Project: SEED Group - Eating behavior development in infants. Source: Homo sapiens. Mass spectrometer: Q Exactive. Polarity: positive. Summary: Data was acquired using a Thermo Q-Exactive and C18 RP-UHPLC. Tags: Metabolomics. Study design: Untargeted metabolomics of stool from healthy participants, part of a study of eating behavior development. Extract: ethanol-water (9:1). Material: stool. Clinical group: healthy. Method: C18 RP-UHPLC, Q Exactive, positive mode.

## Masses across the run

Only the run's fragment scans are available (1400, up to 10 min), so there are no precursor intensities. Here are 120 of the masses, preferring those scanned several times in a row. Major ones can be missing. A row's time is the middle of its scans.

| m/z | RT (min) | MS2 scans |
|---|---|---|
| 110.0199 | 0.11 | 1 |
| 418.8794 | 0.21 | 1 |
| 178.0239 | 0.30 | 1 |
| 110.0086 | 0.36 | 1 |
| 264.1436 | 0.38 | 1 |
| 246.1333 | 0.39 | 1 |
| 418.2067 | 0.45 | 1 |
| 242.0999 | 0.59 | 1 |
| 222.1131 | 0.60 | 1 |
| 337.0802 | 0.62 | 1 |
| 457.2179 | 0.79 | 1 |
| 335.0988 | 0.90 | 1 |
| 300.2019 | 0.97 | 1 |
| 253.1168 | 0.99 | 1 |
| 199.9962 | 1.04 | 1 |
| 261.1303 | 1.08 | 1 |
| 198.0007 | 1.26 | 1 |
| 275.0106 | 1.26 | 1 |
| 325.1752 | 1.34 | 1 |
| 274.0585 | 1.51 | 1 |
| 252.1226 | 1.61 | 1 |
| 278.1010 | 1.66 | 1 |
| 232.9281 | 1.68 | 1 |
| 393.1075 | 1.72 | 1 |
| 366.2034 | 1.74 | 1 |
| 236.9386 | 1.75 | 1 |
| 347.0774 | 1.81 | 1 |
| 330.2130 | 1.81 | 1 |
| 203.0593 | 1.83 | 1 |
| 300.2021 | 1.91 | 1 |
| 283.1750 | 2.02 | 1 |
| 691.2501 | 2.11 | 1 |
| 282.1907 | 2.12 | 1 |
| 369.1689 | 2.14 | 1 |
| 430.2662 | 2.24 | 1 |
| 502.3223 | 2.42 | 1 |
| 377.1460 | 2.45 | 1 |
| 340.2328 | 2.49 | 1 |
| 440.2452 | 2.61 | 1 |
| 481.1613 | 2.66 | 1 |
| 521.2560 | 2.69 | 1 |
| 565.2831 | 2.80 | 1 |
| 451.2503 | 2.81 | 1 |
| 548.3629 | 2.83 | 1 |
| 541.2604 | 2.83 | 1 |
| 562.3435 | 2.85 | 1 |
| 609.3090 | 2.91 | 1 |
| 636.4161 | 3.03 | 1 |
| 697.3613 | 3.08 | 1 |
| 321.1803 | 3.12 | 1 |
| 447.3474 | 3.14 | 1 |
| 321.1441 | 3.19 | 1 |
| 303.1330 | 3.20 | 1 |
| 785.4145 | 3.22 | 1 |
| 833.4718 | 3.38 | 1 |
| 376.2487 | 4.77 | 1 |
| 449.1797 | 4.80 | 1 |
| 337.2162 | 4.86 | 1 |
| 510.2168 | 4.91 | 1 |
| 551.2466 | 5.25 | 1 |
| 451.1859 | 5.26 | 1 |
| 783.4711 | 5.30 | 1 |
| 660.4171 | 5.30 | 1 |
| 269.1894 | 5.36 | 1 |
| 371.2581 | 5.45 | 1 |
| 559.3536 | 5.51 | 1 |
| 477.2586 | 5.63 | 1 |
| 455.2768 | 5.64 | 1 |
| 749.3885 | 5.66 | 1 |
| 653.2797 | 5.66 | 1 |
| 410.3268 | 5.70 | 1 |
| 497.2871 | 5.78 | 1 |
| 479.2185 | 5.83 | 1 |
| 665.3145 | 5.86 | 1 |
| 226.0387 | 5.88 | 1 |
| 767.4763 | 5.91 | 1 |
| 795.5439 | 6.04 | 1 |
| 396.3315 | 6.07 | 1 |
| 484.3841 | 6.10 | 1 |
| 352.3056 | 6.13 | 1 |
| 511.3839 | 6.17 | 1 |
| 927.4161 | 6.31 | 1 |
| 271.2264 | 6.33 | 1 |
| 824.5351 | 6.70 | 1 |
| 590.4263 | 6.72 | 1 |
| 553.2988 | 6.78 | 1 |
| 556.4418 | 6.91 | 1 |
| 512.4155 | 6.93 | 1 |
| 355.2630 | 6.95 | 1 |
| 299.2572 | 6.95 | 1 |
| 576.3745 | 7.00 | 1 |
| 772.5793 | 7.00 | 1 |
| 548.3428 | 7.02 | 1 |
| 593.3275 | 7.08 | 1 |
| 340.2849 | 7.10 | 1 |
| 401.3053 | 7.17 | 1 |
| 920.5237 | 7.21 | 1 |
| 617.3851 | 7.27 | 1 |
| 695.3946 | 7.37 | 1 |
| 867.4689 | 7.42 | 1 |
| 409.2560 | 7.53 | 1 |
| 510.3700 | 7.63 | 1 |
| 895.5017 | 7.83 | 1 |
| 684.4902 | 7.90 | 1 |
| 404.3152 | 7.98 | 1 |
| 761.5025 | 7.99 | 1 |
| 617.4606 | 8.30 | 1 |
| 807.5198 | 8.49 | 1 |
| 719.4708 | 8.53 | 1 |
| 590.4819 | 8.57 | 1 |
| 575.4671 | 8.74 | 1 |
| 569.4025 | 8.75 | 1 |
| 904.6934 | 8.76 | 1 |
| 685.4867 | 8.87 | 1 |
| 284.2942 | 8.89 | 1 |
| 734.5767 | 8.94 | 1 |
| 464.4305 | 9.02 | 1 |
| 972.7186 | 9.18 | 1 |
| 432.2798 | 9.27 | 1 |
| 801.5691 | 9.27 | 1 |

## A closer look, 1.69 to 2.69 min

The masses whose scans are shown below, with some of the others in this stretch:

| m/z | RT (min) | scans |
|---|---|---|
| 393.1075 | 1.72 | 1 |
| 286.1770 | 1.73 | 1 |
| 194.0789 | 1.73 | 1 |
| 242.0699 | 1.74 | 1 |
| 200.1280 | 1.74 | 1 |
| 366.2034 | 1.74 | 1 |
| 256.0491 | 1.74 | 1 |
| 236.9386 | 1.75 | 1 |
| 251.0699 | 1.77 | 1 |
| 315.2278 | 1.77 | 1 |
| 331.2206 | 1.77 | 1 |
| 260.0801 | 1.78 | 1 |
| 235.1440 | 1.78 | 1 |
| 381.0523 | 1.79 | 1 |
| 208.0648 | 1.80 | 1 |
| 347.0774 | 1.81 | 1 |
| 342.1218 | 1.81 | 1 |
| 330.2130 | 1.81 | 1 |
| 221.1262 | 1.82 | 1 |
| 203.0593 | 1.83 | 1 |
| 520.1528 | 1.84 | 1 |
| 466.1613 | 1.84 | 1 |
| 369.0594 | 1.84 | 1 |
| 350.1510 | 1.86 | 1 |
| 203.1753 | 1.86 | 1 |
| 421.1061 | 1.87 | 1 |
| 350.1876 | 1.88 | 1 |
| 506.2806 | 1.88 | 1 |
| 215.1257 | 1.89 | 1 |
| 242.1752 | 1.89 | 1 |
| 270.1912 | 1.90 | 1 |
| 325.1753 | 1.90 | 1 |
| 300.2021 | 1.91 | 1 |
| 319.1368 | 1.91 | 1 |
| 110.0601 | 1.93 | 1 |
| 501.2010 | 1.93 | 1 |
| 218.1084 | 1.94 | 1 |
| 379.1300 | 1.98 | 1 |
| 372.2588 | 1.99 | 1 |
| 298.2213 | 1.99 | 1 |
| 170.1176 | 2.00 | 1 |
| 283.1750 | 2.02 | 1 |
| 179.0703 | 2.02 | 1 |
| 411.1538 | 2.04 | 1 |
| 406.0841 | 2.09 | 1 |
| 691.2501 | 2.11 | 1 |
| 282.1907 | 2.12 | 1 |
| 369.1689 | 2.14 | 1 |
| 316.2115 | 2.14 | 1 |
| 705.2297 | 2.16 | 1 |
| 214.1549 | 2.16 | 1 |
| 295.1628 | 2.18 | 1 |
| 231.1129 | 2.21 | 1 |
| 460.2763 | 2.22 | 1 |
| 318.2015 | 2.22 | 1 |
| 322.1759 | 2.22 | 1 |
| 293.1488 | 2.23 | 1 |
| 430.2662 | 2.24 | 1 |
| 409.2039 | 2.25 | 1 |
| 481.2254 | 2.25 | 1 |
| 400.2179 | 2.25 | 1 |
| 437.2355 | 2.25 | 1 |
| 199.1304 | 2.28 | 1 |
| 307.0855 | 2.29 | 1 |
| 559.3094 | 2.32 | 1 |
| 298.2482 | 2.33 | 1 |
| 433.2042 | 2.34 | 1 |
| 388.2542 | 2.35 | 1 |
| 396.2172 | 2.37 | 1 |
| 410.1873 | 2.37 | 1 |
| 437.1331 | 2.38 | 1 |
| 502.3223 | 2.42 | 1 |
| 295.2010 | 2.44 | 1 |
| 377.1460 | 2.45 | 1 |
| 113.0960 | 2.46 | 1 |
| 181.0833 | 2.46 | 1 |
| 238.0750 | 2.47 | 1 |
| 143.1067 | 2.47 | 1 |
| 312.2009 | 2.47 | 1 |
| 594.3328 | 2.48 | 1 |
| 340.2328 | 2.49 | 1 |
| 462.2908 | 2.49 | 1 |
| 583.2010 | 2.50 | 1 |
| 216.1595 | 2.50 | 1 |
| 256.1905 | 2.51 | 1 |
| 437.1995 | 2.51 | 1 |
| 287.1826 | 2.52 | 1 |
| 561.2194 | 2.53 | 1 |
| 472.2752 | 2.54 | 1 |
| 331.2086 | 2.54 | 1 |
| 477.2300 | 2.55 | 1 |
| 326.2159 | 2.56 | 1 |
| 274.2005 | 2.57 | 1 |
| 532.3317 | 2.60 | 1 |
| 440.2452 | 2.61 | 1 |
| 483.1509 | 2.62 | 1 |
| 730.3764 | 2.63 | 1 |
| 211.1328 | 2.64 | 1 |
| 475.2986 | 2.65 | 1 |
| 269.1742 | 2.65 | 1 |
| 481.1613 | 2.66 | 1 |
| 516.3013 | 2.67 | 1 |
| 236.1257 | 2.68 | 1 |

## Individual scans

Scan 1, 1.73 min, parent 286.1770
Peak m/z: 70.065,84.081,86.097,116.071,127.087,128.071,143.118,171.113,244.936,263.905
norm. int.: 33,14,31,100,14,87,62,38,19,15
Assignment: Tentative composition C13H24N3O4+. Likely class: Carboxylic acids and derivatives.
Peak formulas, by exact mass:
  70.065 = C4H8N+
  84.081 = C5H10N+
  86.097 = C5H12N+
  116.071 = C5H10NO2+ loss of C8H14N2O2
  127.087 = C6H11N2O+ loss of C7H13NO3
  128.071 = C6H10NO2+ loss of C7H14N2O2
  143.118 = C7H15N2O+ loss of C6H9NO3
  171.113 = C8H15N2O2+ loss of C5H9NO2
Possible structures for C13H23N3O4 [M+H]+ (probability):
  CC(C)CC(N)C(=O)NCC(=O)N1CCCC1C(=O)O 0.14
  Gly-Ile-Pro, CCC(C)C(NC(=O)CN)C(=O)N1CCCC1C(=O)O 0.10
  Gly-Leu-Pro, CC(C)CC(NC(=O)CN)C(=O)N1CCCC1C(=O)O 0.09
  Ile-Gly-Pro, CCC(C)C(N)C(=O)NCC(=O)N1CCCC1C(=O)O 0.07
  none of these 0.60

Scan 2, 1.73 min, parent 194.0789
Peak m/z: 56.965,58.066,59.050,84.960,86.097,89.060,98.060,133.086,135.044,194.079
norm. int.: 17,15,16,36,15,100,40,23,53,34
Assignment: Tentative composition C8H13NNaO3+. Another ion of the same compound would help confirm this.
Peak formulas, by exact mass:
  58.066 = C3H8N+ loss of C5H5NaO3
  59.050 = C3H7O+ loss of C5H6NNaO2
  86.097 = C5H12N+ loss of C3HNaO3
  89.060 = C4H9O2+ loss of C4H4NNaO
  98.060 = C5H8NO+ loss of C3H5NaO2
  135.044 = C8H7O2+
  194.079 = precursor

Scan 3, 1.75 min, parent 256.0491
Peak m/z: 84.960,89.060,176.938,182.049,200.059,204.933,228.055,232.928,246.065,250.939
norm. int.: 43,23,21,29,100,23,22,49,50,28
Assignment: Mass differences fit CO to 228.055, C2H2O3 to 182.049. Small ions: 89.060 C4H9O2+. Often a marker: 89.060 (polyethylene glycol unit); isomers are possible. No confident formula. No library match.

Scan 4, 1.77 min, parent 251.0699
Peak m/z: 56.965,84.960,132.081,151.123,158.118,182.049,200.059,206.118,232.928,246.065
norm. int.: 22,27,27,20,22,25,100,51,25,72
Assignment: Small ions: 132.081 C9H10N+. No confident formula. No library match.

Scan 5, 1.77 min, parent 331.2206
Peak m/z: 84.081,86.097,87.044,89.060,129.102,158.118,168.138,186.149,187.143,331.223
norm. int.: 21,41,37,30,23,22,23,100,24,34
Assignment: Small ions: 129.102 C6H13N2O+, 89.060 C4H9O2+, 87.044 C4H7O2+, 86.097 C5H12N+, 84.081 C5H10N+. Often a marker: 89.060 (polyethylene glycol unit), 86.097 (leucine or isoleucine immonium), 84.081 (lysine or pipecolate immonium); isomers are possible. No confident formula. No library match.

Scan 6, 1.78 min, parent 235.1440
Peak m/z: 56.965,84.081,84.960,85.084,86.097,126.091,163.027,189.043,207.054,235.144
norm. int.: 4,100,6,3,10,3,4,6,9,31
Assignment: Likely formula C13H18N2O2 ([M+H]+, ion C13H19N2O2+).
Peak formulas, by exact mass:
  84.081 = C5H10N+ loss of C8H9NO2
  86.097 = C5H12N+ loss of C8H7NO2
  235.144 = precursor

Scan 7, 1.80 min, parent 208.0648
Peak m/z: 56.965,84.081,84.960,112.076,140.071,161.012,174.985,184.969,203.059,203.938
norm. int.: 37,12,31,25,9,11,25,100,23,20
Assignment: Small ions: 112.076 C6H10NO+, 84.081 C5H10N+. No confident formula. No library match.

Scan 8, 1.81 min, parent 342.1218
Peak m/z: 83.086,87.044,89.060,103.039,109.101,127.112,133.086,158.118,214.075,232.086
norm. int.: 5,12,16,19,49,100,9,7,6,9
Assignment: Likely formula C12H20O8S ([M+NH4]+, ion C12H24NO8S+). Another ion of the same compound would help confirm this.
Peak formulas, by exact mass:
  83.086 = C6H11+
  87.044 = C4H7O2+
  89.060 = C4H9O2+
  103.039 = C4H7O3+
  109.101 = C8H13+
  127.112 = C8H15O+
  158.118 = C8H16NO2+ loss of C4H8O6S
  214.075 = C6H16NO5S+ loss of C6H8O3

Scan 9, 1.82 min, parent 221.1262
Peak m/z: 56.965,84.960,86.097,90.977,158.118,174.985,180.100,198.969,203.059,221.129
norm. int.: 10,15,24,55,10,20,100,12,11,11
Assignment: Composition C10H18N2NaO2+; not identified further. Another ion of the same compound would help confirm this.
Peak formulas, by exact mass:
  86.097 = C5H12N+ loss of C5H6NNaO2
  158.118 = C8H16NO2+ loss of C2H2NNa
  180.100 = C8H15NNaO2+ loss of C2H3N

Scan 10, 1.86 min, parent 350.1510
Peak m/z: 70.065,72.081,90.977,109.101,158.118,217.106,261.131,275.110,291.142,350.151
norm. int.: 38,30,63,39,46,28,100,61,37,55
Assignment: Small ions: 158.118 C8H16NO2+, 109.101 C8H13+, 72.081 C4H10N+, 70.065 C4H8N+. Often a marker: 70.065 (proline immonium); isomers are possible. No confident formula. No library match.

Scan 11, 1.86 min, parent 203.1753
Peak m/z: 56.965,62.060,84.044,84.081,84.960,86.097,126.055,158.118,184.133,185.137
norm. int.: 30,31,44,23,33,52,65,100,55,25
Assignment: Likely formula C10H19NO2 ([M+NH4]+, ion C10H23N2O2+).
Peak formulas, by exact mass:
  62.060 = C2H8NO+ loss of C8H15NO
  84.044 = C4H6NO+
  84.081 = C5H10N+ loss of C5H13NO2
  86.097 = C5H12N+ loss of C5H11NO2
  158.118 = C8H16NO2+ loss of C2H7N
Possible structures for C10H19NO2 [M+NH4]+ (probability):
  Atagabalin, CC1CC(CN)(CC(=O)O)CC1C 0.14
  none of these 0.86

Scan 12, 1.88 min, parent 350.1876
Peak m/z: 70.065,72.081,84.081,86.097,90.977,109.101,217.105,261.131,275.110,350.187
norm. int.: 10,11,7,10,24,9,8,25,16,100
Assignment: Small ions: 109.101 C8H13+, 86.097 C5H12N+, 84.081 C5H10N+, 72.081 C4H10N+, 70.065 C4H8N+. Often a marker: 86.097 (leucine or isoleucine immonium), 84.081 (lysine or pipecolate immonium), 70.065 (proline immonium); isomers are possible. No confident formula. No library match.

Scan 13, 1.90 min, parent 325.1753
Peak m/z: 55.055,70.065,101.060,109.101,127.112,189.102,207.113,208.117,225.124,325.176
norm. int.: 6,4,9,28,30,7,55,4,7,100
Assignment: Composition C16H25N2O5+; not identified further.
Peak formulas, by exact mass:
  55.055 = C4H7+
  70.065 = C4H8N+
  101.060 = C5H9O2+
  109.101 = C8H13+
  127.112 = C8H15O+ loss of C8H10N2O4
  189.102 = C11H13N2O+ loss of C5H12O4
  207.113 = C11H15N2O2+ loss of C5H10O3
  225.124 = C11H17N2O3+ loss of C5H8O2
  325.176 = precursor

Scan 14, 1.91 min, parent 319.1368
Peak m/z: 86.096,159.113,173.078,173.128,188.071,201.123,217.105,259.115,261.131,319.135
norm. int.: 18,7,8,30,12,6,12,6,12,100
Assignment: Mass differences fit C2H4O2 to 259.115, C6H10O4 to 173.078. Small ions: 173.128 C8H17N2O2+, 159.113 C7H15N2O2+, 86.096 C5H12N+. Often a marker: 86.096 (leucine or isoleucine immonium); isomers are possible. Tentative formulas, best first: C10H19N6O6+ 0.26. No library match.

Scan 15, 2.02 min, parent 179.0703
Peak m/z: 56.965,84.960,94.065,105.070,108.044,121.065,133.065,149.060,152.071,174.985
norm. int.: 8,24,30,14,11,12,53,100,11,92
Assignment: Likely formula C10H10O3 ([M+H]+, ion C10H11O3+).
Peak formulas, by exact mass:
  105.070 = C8H9+ loss of C2H2O3
  121.065 = C8H9O+ loss of C2H2O2
  133.065 = C9H9O+ loss of CH2O2
  149.060 = C9H9O2+ loss of CH2O

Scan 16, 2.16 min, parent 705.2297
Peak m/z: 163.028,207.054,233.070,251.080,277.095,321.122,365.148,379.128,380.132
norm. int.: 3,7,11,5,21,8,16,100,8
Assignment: Tentative formulas, best first: C33H38FN2O14+ 0.86. Assuming C33H38FN2O14+: peaks explained: 379.128 C21H19N2O5+, 207.054 C13H7N2O+. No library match.

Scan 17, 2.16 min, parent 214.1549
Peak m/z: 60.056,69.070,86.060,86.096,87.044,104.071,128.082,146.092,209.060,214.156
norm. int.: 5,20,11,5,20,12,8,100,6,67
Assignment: Likely formula C10H19N3O2 ([M+H]+, ion C10H20N3O2+).
Peak formulas, by exact mass:
  69.070 = C5H9+ loss of C5H11N3O2
  86.060 = C4H8NO+ loss of C6H12N2O
  86.096 = C5H12N+ loss of C5H8N2O2
  87.044 = C4H7O2+ loss of C6H13N3
  104.071 = C4H10NO2+ loss of C6H10N2
  128.082 = C5H10N3O+ loss of C5H10O
  146.092 = C5H12N3O2+ loss of C5H8
  214.156 = precursor
Possible structures for C10H19N3O2 [M+H]+ (probability):
  CC(C)=CCNC(N)=NCCCC(=O)O 0.21
  N-(3-carboxypropyl)-N-(3-methyl-2-butenyl) guanidine, CC(C)=CCN(CCCC(=O)O)C(=N)N 0.10
  CC(C)=CCOC(=O)CCCN=C(N)N (in silico) 0.06
  none of these 0.63

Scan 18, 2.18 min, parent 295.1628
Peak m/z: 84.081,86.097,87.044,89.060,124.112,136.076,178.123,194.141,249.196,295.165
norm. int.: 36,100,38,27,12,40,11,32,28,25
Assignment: Small ions: 124.112 C8H14N+, 89.060 C4H9O2+, 87.044 C4H7O2+, 86.097 C5H12N+, 84.081 C5H10N+. Often a marker: 89.060 (polyethylene glycol unit), 86.097 (leucine or isoleucine immonium), 84.081 (lysine or pipecolate immonium); isomers are possible. Tentative formulas, best first: C13H24N2NaO4+ 0.13. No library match.

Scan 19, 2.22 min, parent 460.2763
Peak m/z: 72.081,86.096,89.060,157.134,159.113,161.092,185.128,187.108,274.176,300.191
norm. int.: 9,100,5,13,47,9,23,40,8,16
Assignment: Likely formula C20H37N5O7 ([M+H]+, ion C20H38N5O7+). Likely class: Carboxylic acids and derivatives.
Peak formulas, by exact mass:
  72.081 = C4H10N+
  86.096 = C5H12N+
  89.060 = C4H9O2+
  157.134 = C8H17N2O+
  159.113 = C7H15N2O2+
  161.092 = C6H13N2O3+
  185.128 = C9H17N2O2+
  187.108 = C8H15N2O3+
  274.176 = C12H24N3O4+ loss of C8H14N2O3
  300.191 = C14H26N3O4+ loss of C6H12N2O3
Possible structures for C20H37N5O7 [M+H]+ (probability):
  CCC(C)C(NC(=O)C(NC(=O)C(N)CO)C(C)C)C(=O)NC(C)C(=O)NC(C)C(=O)O (in silico) 0.11
  none of these 0.89

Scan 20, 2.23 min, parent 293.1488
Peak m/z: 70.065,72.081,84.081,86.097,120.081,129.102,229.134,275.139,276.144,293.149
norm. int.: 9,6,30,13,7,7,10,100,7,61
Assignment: Likely formula C15H20N2O4 ([M+H]+, ion C15H21N2O4+).
Peak formulas, by exact mass:
  70.065 = C4H8N+
  72.081 = C4H10N+
  84.081 = C5H10N+
  86.097 = C5H12N+
  120.081 = C8H10N+ loss of C7H11NO4
  129.102 = C6H13N2O+ loss of C9H8O3
  229.134 = C14H17N2O+ loss of CH2O2 + H2O
  275.139 = C15H19N2O3+ loss of H2O
  293.149 = precursor

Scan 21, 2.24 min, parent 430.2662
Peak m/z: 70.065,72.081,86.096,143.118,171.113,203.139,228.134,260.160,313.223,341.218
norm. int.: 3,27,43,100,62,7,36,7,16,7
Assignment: Likely formula C19H35N5O6 ([M+H]+, ion C19H36N5O6+). Likely class: Polypeptides.
Peak formulas, by exact mass:
  72.081 = C4H10N+
  86.096 = C5H12N+
  143.118 = C7H15N2O+
  171.113 = C8H15N2O2+
  203.139 = C9H19N2O3+
  228.134 = C10H18N3O3+
  260.160 = C11H22N3O4+ loss of C8H14N2O2
  313.223 = C15H29N4O3+ loss of C4H7NO3
  341.218 = C16H29N4O4+ loss of C3H7NO2

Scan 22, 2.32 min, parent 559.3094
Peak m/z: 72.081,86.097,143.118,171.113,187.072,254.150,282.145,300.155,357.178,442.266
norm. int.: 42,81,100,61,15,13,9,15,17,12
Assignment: Likely formula C24H42N6O9 ([M+H]+, ion C24H43N6O9+).
Peak formulas, by exact mass:
  72.081 = C4H10N+
  86.097 = C5H12N+
  143.118 = C7H15N2O+
  171.113 = C8H15N2O2+
  187.072 = C7H11N2O4+
  254.150 = C12H20N3O3+
  282.145 = C13H20N3O4+
  300.155 = C13H22N3O5+
  357.178 = C15H25N4O6+
  442.266 = C20H36N5O6+ loss of C4H7NO3

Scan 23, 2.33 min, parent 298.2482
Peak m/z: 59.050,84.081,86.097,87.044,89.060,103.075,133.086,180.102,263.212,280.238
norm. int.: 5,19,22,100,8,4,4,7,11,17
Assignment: Level 4: C16H32N3O2+.
Peak formulas, by exact mass:
  59.050 = C3H7O+
  84.081 = C5H10N+
  86.097 = C5H12N+
  87.044 = C4H7O2+
  103.075 = C5H11O2+ loss of C11H21N3
  263.212 = C16H27N2O+ loss of H2O + NH3
  280.238 = C16H30N3O+ loss of H2O

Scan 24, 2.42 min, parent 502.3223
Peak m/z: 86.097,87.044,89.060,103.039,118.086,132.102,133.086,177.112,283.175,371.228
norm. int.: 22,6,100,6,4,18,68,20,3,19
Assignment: Composition C22H48NO11+; not identified further.
Peak formulas, by exact mass:
  87.044 = C4H7O2+
  89.060 = C4H9O2+
  103.039 = C4H7O3+
  177.112 = C8H17O4+
  371.228 = C16H35O9+ loss of C6H13NO2

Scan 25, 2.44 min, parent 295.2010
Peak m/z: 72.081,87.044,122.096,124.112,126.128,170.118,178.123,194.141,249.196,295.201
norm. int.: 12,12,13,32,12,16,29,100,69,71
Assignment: Tentative composition C16H27N2O3+.
Peak formulas, by exact mass:
  72.081 = C4H10N+
  87.044 = C4H7O2+
  122.096 = C8H12N+ loss of C8H15NO3
  124.112 = C8H14N+ loss of C8H13NO3
  126.128 = C8H16N+ loss of C8H11NO3
  170.118 = C9H16NO2+ loss of C7H11NO
  178.123 = C11H16NO+ loss of C5H11NO2
  194.141 = C11H18N2O+•
  249.196 = C15H25N2O+ loss of CH2O2
  295.201 = precursor

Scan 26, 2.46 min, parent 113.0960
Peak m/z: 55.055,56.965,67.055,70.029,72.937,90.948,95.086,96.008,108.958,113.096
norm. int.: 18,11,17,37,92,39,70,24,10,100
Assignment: Likely formula C7H12O ([M+H]+, ion C7H13O+).

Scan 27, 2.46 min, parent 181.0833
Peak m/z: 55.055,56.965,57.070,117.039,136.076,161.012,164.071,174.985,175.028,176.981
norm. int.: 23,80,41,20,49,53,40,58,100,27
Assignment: Small ions: 136.076 C8H10NO+, 57.070 C4H9+, 55.055 C4H7+. Often a marker: 136.076 (tyrosine immonium); isomers are possible. No confident formula. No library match.

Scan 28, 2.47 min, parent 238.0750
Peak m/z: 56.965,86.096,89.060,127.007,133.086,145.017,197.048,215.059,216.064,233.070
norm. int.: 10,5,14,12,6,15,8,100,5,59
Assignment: Reads as metal adduct ion.

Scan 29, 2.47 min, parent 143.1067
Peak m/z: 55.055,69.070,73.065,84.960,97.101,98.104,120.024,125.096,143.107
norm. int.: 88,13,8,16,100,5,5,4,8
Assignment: Likely formula C8H14O2 ([M+H]+, ion C8H15O2+).
Peak formulas, by exact mass:
  55.055 = C4H7+ loss of C4H8O2
  69.070 = C5H9+ loss of C3H6O2
  73.065 = C4H9O+ loss of C4H6O
  97.101 = C7H13+ loss of CH2O2
  143.107 = precursor
Possible structures for C8H14O2 [M+H]+ (probability):
  CCCC1CCCC(=O)O1 0.25
  gamma-Octanolactone, CCCCC1CCC(=O)O1 0.13
  6,6-dimethyloxepan-2-one, CC1(C)CCCC(=O)OC1 0.03
  none of these 0.59

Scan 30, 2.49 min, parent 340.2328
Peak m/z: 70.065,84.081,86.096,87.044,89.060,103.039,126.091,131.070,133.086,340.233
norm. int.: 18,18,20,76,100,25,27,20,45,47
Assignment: Composition C15H34NO7+; not identified further. Another ion of the same compound would help confirm this.
Peak formulas, by exact mass:
  70.065 = C4H8N+
  84.081 = C5H10N+
  86.096 = C5H12N+
  87.044 = C4H7O2+
  89.060 = C4H9O2+
  103.039 = C4H7O3+
  126.091 = C7H12NO+
  131.070 = C6H11O3+
  340.233 = precursor

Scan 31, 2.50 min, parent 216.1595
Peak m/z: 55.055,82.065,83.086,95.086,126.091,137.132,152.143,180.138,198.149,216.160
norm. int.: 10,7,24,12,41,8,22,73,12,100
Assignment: Composition C11H22NO3+; not identified further.
Peak formulas, by exact mass:
  55.055 = C4H7+ loss of C7H15NO3
  82.065 = C5H8N+ loss of C6H14O3
  83.086 = C6H11+ loss of C5H11NO3
  95.086 = C7H11+ loss of C4H11NO3
  126.091 = C7H12NO+ loss of C4H10O2
  137.132 = C10H17+ loss of CH5NO3
  152.143 = C10H18N+ loss of CH2O2 + H2O
  180.138 = C11H18NO+ loss of 2 H2O
  198.149 = C11H20NO2+ loss of H2O
  216.160 = precursor

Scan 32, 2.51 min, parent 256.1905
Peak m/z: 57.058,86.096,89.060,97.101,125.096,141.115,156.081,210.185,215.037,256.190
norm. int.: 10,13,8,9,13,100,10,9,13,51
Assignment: Tentative composition C14H26NO3+.
Peak formulas, by exact mass:
  86.096 = C5H12N+ loss of C9H14O3
  97.101 = C7H13+ loss of C7H13NO3
  125.096 = C8H13O+ loss of C6H13NO2
  210.185 = C13H24NO+ loss of CH2O2
  256.190 = precursor

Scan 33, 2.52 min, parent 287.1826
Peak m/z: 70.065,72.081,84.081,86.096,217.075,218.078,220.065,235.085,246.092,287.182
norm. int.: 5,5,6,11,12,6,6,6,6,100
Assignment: Small ions: 86.096 C5H12N+, 84.081 C5H10N+, 72.081 C4H10N+, 70.065 C4H8N+. Often a marker: 86.096 (leucine or isoleucine immonium), 84.081 (lysine or pipecolate immonium), 70.065 (proline immonium); isomers are possible. No confident formula. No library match.

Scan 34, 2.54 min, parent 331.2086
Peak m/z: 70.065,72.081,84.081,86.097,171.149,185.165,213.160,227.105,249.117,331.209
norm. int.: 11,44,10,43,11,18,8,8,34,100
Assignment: Small ions: 171.149 C9H19N2O+, 86.097 C5H12N+, 84.081 C5H10N+, 72.081 C4H10N+, 70.065 C4H8N+. Often a marker: 86.097 (leucine or isoleucine immonium), 84.081 (lysine or pipecolate immonium), 70.065 (proline immonium); isomers are possible. No confident formula. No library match.

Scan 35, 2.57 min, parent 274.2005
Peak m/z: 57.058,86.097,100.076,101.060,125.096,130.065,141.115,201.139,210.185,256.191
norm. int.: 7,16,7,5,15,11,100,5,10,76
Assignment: Tentative composition C14H28NO4+.
Peak formulas, by exact mass:
  86.097 = C5H12N+ loss of C9H16O4
  100.076 = C5H10NO+ loss of C9H18O3
  101.060 = C5H9O2+ loss of C9H19NO2
  125.096 = C8H13O+ loss of C6H15NO3
  130.065 = C9H8N+
  210.185 = C13H24NO+ loss of CH2O2 + H2O
  256.191 = C14H26NO3+ loss of H2O

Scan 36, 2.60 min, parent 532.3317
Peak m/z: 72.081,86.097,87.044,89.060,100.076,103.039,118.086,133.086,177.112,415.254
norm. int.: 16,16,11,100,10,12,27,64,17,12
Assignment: Tentative composition C23H50NO12+. Another ion of the same compound would help confirm this.
Peak formulas, by exact mass:
  72.081 = C4H10N+
  86.097 = C5H12N+
  87.044 = C4H7O2+
  89.060 = C4H9O2+
  100.076 = C5H10NO+
  103.039 = C4H7O3+
  118.086 = C5H12NO2+
  177.112 = C8H17O4+
  415.254 = C18H39O10+ loss of C5H11NO2

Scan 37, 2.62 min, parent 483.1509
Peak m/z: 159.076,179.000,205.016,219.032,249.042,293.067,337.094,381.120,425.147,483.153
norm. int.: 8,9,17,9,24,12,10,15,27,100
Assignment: Probably not a sample metabolite as such: iron adduct ion, FeC18H35O11+.

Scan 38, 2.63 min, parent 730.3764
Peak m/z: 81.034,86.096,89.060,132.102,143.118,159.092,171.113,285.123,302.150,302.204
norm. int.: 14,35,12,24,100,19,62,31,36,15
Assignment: Tentative composition C35H52N7O10+.
Peak formulas, by exact mass:
  81.034 = C5H5O+
  86.096 = C5H12N+
  132.102 = C6H14NO2+
  143.118 = C7H15N2O+
  159.092 = C10H11N2+
  171.113 = C8H15N2O2+
  285.123 = C16H17N2O3+
  302.150 = C16H20N3O3+
  302.204 = C23H26+•

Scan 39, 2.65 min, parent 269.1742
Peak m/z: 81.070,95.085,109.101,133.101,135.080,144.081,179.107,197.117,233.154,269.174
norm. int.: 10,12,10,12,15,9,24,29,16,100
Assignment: Precursor ion composition C15H25O4+; no structure assigned.
Peak formulas, by exact mass:
  81.070 = C6H9+ loss of C9H16O4
  95.085 = C7H11+ loss of C8H14O4
  109.101 = C8H13+ loss of C7H12O4
  135.080 = C9H11O+ loss of C6H14O3
  179.107 = C11H15O2+ loss of C4H10O2
  197.117 = C11H17O3+ loss of C4H8O
  233.154 = C15H21O2+ loss of 2 H2O
  269.174 = precursor

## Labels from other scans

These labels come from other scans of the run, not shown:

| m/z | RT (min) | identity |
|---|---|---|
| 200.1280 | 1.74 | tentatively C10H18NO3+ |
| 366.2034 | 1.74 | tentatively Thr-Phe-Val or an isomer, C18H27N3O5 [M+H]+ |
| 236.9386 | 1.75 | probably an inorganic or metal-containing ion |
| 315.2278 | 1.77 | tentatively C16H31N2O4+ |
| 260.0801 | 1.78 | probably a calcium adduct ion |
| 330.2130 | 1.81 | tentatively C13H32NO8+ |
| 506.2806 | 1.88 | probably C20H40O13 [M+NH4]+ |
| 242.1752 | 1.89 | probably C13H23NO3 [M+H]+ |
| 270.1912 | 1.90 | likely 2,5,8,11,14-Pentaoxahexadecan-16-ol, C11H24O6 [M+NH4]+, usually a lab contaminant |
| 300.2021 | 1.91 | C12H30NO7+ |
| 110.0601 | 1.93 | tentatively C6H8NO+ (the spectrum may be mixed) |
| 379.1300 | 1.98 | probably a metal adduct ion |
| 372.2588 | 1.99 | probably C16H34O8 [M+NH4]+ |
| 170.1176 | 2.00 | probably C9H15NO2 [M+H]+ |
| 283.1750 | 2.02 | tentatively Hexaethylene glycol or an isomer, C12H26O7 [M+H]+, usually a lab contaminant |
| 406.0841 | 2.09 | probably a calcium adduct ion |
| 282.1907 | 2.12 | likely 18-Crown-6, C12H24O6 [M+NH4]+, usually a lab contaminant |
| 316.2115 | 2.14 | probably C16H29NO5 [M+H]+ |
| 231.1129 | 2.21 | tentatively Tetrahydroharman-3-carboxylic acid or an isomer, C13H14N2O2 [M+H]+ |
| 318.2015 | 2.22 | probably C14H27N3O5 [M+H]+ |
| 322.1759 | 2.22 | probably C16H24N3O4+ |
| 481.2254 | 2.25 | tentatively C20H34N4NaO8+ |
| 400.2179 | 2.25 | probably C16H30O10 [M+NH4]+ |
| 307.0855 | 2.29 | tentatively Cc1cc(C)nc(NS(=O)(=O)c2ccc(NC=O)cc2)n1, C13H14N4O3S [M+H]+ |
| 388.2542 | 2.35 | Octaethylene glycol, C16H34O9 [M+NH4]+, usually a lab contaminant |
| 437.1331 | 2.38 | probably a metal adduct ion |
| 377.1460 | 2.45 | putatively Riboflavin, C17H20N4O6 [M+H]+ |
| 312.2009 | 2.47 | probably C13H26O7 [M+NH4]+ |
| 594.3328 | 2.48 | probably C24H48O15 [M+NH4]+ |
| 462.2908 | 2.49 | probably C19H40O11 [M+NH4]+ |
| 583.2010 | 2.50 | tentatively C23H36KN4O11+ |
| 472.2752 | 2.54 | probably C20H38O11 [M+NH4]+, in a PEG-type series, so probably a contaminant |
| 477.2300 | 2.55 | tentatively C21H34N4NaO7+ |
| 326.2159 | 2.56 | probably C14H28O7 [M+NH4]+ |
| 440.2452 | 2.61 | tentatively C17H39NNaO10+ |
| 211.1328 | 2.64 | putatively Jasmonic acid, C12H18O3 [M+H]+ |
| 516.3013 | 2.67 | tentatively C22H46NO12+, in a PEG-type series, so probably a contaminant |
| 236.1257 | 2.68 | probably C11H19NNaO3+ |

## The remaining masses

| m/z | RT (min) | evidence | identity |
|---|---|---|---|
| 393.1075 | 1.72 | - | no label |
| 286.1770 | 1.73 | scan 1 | tentatively C13H24N3O4+ |
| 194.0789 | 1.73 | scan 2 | tentatively C8H13NNaO3+ |
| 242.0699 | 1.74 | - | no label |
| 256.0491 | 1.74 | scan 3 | no label |
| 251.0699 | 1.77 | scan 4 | no label |
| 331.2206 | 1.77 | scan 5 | no label |
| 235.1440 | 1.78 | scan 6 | probably C13H18N2O2 [M+H]+ |
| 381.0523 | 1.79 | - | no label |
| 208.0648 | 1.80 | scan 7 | no label |
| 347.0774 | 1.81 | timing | probably [M+Na]+ of the molecule that gives 342.1218 (C12H20O8S) |
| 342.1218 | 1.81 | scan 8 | probably C12H20O8S [M+NH4]+ |
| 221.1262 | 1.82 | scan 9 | probably C10H18N2NaO2+ |
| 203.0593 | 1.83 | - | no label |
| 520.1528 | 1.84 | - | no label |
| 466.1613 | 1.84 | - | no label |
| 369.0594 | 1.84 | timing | probably [M+2Na-H]+ of the molecule that gives 342.1218 (C12H20O8S) |
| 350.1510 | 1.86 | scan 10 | no label |
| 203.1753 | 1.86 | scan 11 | probably C10H19NO2 [M+NH4]+ |
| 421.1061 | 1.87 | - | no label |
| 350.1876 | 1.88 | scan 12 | no label |
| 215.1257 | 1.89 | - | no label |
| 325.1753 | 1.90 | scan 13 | C16H25N2O5+ |
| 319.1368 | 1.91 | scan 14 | no label |
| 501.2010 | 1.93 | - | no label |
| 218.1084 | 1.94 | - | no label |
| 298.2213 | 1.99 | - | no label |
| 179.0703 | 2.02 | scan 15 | probably C10H10O3 [M+H]+ |
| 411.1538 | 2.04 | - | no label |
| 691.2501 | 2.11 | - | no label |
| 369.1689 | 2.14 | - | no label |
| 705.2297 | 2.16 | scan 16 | no label |
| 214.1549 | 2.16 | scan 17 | probably C10H19N3O2 [M+H]+ |
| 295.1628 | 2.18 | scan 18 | no label |
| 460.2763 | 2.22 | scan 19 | probably C20H37N5O7 [M+H]+ |
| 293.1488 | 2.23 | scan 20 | probably C15H20N2O4 [M+H]+ |
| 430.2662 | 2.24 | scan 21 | probably C19H35N5O6 [M+H]+ |
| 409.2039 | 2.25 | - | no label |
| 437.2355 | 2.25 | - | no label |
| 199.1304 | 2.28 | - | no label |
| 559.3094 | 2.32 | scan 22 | probably C24H42N6O9 [M+H]+ |
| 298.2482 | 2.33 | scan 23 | C16H32N3O2+ |
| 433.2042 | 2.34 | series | probably an ethoxylated polymer, one of a series with steps of C2H4O |
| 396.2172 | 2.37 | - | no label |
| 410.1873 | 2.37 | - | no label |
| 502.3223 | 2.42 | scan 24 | C22H48NO11+ |
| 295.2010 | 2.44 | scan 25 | tentatively C16H27N2O3+ |
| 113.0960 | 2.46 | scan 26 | probably C7H12O [M+H]+ |
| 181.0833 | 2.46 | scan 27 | no label |
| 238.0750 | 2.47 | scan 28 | probably a metal adduct ion |
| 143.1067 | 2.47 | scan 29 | probably C8H14O2 [M+H]+ |
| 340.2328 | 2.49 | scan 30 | probably C15H34NO7+ |
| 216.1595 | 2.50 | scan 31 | C11H22NO3+ |
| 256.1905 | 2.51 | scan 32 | tentatively C14H26NO3+ |
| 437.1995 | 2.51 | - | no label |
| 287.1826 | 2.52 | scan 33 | no label |
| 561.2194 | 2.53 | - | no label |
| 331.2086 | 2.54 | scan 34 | no label |
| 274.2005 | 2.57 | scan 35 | tentatively C14H28NO4+ |
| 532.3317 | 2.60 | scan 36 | tentatively C23H50NO12+ |
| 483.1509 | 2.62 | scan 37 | probably an iron adduct ion |
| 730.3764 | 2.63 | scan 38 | tentatively C35H52N7O10+ |
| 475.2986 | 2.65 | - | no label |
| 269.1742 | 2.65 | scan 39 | C15H25O4+ |
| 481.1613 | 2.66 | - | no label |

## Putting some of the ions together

- At 1.81 min, 3 masses probably come from one molecule, C12H20O8S: 342.1218 [M+NH4]+, 347.0774 [M+Na]+ and 369.0594 [M+2Na-H]+.